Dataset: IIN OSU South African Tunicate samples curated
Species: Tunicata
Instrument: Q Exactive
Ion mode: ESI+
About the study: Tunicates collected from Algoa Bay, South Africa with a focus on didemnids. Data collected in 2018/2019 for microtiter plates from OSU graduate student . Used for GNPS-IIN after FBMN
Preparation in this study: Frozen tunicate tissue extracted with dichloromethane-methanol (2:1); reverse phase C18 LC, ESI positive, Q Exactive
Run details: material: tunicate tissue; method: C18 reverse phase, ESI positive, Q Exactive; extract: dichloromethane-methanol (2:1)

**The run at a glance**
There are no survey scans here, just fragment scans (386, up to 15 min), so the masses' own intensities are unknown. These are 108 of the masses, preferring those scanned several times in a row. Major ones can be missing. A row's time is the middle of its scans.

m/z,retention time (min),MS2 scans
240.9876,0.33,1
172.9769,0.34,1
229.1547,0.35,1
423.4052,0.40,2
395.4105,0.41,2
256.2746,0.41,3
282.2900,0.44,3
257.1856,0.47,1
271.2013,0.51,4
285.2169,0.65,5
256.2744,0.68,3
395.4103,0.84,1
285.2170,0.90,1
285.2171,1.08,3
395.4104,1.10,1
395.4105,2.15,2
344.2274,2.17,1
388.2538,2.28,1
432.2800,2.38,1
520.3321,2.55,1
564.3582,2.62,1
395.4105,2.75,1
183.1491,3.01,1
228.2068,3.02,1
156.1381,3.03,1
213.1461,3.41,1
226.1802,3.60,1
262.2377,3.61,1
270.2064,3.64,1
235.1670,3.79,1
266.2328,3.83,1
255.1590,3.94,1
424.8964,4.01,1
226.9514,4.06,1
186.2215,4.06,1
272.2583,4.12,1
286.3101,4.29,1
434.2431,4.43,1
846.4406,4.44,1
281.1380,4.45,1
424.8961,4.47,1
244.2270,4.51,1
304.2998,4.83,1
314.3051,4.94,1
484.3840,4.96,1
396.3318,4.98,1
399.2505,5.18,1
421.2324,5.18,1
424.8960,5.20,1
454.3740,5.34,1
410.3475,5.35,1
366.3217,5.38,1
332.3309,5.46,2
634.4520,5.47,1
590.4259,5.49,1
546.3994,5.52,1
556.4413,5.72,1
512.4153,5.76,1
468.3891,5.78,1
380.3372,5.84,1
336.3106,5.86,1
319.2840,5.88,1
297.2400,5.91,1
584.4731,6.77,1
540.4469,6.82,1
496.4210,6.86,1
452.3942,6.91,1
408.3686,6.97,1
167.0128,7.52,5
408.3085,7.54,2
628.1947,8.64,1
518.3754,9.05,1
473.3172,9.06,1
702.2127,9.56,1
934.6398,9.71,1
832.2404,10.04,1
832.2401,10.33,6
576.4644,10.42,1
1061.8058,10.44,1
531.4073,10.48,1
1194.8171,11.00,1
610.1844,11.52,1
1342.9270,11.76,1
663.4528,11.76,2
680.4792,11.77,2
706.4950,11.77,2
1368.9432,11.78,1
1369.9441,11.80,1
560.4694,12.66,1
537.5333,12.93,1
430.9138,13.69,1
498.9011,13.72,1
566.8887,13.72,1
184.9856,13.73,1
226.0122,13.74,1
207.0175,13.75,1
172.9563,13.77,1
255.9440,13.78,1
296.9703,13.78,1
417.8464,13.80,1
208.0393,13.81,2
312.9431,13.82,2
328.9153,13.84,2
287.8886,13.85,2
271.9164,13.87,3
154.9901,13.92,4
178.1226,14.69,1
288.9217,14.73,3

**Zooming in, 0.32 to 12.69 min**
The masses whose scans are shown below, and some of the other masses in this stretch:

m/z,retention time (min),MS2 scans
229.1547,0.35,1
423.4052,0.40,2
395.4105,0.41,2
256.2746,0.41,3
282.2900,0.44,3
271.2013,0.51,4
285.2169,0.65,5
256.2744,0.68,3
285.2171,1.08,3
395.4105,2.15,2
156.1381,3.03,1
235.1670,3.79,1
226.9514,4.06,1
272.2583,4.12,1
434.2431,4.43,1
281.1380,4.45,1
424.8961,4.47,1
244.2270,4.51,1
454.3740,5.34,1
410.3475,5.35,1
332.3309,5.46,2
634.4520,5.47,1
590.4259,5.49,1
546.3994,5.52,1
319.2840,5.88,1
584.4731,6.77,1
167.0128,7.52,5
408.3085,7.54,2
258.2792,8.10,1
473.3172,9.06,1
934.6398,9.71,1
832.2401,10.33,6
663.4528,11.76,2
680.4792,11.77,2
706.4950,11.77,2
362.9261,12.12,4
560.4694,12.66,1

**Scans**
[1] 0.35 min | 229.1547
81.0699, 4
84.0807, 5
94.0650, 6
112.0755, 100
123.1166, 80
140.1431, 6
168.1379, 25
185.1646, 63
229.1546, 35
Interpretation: Tentatively CC1(C)CC(NC(=O)C(=O)O)CC(C)(C)N1 (C11H20N2O3, [M+H]+).
Structure candidates for C11H20N2O3 [M+H]+, most likely first: CC1(C)CC(NC(=O)C(=O)O)CC(C)(C)N1, p=56%; none of these, p=44%
Peak assignments: 81.0699 C6H9+ (loss of C5H12N2O3); 84.0807 C5H10N+ (loss of C6H11NO3); 94.0650 C6H8N+ (loss of C5H13NO3); 112.0755 C6H10NO+ (loss of C5H11NO2); 123.1166 C9H15+ (loss of C2H6N2O3); 140.1431 C9H18N+ (loss of C2H3NO3); 168.1379 C10H18NO+ (loss of CH3NO2); 185.1646 C10H21N2O+ (loss of CO2); 229.1546 precursor

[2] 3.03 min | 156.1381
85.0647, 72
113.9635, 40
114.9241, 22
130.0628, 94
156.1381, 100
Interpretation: Ion formula probably C9H18NO+.

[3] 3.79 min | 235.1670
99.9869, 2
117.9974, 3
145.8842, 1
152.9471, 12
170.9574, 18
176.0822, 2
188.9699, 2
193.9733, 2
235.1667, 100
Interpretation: Reads as inorganic or metal-containing ion.

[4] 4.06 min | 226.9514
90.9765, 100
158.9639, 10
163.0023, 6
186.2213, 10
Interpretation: Reads as salt cluster ion.

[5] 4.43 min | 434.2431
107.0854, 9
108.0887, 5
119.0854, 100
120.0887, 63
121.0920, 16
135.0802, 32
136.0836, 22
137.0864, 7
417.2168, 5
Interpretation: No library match. Ranked ion formulas (unconfirmed): C26H32N3O3+, score 0.75. Top candidate: [M+H]+ of C26H31N3O3. If C26H32N3O3+: assigned ions: 417.2168 C26H29N2O3+, 135.0802 C9H11O+, 119.0854 C9H11+, 107.0854 C8H11+.

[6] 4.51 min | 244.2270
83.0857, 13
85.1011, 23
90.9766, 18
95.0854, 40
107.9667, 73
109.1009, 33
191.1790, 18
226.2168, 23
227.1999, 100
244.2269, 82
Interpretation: [M+H]+ of C14H29NO2; a weak lead is N-lauroylethanolamine, CCCCCCCCCCCC(=O)NCCO or something close to it.
Peak assignments: 83.0857 C6H11+ (loss of C8H19NO2); 85.1011 C6H13+ (loss of C8H17NO2); 95.0854 C7H11+; 109.1009 C8H13+; 191.1790 C14H23+ (loss of 2 H2O + NH3); 226.2168 C14H28NO+ (loss of H2O); 227.1999 C14H27O2+ (loss of NH3); 244.2269 precursor

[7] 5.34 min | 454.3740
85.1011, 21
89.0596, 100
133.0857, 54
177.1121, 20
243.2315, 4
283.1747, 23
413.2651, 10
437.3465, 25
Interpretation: [M+NH4]+ of C23H48O7; a weak lead is CCCCCCCCCCCOCCOCCOCCOCCOCCOCCO or something close to it.
Peak assignments: 85.1011 C6H13+; 89.0596 C4H9O2+; 133.0857 C6H13O3+; 177.1121 C8H17O4+; 243.2315 C15H31O2+; 283.1747 C12H27O7+ (loss of C11H25N); 437.3465 C23H49O7+ (loss of NH3)

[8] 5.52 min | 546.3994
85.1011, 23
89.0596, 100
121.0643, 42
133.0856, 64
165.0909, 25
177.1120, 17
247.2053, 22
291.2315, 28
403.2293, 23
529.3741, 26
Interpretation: [M+NH4]+ of C29H52O8; a weak lead is CCCCCCCCCc1ccc(OCCOCCOCCOCCOCCOCCOCCO)cc1 or something close to it. Likely class: Benzene and substituted derivatives.
Structure candidates for C29H52O8 [M+NH4]+, most likely first: CCCCCCCCCc1ccc(OCCOCCOCCOCCOCCOCCOCCO)cc1, p=22%; CCCCCCC(C)(C)c1ccc(OCCOCCOCCOCCOCCOCCOCCO)cc1, p=18%; none of these, p=60%
Peak assignments: 85.1011 C6H13+; 121.0643 C8H9O+; 165.0909 C10H13O2+; 247.2053 C17H27O+; 291.2315 C19H31O2+; 529.3741 C29H53O8+ (loss of NH3)

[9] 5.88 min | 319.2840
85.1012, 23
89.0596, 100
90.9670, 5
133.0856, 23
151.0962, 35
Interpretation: Likely Triethylene Glycol Monododecyl Ether, CCCCCCCCCCCCOCCOCCOCCO or a close isomer (C18H38O4, [M+H]+). Likely class: Organooxygen compounds.
Peak assignments: 85.1012 C6H13+; 151.0962 C6H15O4+ (loss of C12H24)

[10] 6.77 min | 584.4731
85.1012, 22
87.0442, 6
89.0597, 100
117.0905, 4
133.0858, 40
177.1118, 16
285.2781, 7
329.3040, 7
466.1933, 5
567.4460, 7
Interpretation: [M+NH4]+ of C30H62O9; a weak lead is CCCCCCCCCCCCCCOCCOCCOCCOCCOCCOCCOCCOCCO or something close to it.
Peak assignments: 85.1012 C6H13+; 87.0442 C4H7O2+; 89.0597 C4H9O2+; 117.0905 C6H13O2+; 133.0858 C6H13O3+; 177.1118 C8H17O4+; 285.2781 C18H37O2+; 567.4460 C30H63O9+ (loss of NH3)

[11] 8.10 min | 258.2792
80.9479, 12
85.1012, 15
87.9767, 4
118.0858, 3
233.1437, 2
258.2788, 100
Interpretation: Composition C16H36NO+; not identified further.

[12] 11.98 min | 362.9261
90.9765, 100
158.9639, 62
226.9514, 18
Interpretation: Reads as salt cluster ion.

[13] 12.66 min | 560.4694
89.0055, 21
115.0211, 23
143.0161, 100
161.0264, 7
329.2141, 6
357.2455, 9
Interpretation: [M+NH4]+ of C32H62O4S; a weak lead is dodecyl 3-(3-oxo-3-tetradecoxypropyl)sulfanylpropanoate, CCCCCCCCCCCCCCOC(=O)CCSCCC(=O)OCCCCCCCCCCCC or something close to it.
Peak assignments: 89.0055 C3H5OS+; 115.0211 C5H7OS+; 143.0161 C6H7O2S+; 161.0264 C6H9O3S+

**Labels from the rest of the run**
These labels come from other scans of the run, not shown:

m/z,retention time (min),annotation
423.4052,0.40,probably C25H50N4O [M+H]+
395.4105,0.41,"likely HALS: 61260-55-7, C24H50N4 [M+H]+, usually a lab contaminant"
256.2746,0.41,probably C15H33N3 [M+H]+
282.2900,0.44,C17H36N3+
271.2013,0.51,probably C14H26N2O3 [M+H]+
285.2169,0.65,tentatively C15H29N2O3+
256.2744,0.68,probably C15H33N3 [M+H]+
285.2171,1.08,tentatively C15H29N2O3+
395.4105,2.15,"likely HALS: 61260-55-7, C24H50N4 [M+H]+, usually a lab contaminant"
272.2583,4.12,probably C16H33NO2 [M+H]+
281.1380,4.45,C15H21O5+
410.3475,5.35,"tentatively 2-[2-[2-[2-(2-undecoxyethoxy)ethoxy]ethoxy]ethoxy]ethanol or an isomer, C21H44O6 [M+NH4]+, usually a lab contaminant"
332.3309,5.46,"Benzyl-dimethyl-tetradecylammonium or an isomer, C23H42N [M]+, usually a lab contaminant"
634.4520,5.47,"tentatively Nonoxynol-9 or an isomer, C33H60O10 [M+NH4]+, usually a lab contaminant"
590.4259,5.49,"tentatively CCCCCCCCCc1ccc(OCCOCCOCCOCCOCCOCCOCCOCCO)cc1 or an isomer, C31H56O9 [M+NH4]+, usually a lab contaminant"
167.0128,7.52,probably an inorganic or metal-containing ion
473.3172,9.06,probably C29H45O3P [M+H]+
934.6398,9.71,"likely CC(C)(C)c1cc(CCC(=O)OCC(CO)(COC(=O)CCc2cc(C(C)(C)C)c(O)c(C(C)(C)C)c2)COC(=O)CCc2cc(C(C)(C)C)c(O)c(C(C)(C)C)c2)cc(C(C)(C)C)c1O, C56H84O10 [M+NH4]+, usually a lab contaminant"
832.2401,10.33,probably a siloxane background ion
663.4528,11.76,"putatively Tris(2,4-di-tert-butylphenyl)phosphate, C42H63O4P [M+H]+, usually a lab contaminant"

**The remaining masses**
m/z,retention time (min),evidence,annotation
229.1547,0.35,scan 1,"tentatively CC1(C)CC(NC(=O)C(=O)O)CC(C)(C)N1, C11H20N2O3 [M+H]+, usually a lab contaminant"
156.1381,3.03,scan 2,tentatively C9H18NO+
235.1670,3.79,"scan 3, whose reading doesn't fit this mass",unknown
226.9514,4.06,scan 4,probably a salt cluster ion
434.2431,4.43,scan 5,unknown
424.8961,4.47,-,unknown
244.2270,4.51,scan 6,"tentatively N-lauroylethanolamine or an isomer, C14H29NO2 [M+H]+"
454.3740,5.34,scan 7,"tentatively CCCCCCCCCCCOCCOCCOCCOCCOCCOCCO or an isomer, C23H48O7 [M+NH4]+, usually a lab contaminant"
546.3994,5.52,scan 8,"tentatively CCCCCCCCCc1ccc(OCCOCCOCCOCCOCCOCCOCCO)cc1 or an isomer, C29H52O8 [M+NH4]+, usually a lab contaminant"
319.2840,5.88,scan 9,"likely Triethylene Glycol Monododecyl Ether or an isomer, C18H38O4 [M+H]+, usually a lab contaminant"
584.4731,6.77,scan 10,"tentatively CCCCCCCCCCCCCCOCCOCCOCCOCCOCCOCCOCCOCCO or an isomer, C30H62O9 [M+NH4]+, usually a lab contaminant"
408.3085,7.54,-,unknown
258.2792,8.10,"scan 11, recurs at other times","probably C16H36NO+ (perhaps background, or a peak's tail)"
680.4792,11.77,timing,"probably [M+NH4]+ of the molecule that gives 663.4528 (putatively Tris(2,4-di-tert-butylphenyl)phosphate), usually a lab contaminant"
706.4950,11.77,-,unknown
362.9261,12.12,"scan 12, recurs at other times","probably a salt cluster ion (perhaps background, or a peak's tail)"
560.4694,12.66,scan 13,"tentatively dodecyl 3-(3-oxo-3-tetradecoxypropyl)sulfanylpropanoate or an isomer, C32H62O4S [M+NH4]+, usually a lab contaminant"

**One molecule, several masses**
- At 11.76 min, 2 masses probably come from one molecule, putatively Tris(2,4-di-tert-butylphenyl)phosphate (C42H63O4P), usually a lab contaminant: 663.4528 [M+H]+ and 680.4792 [M+NH4]+.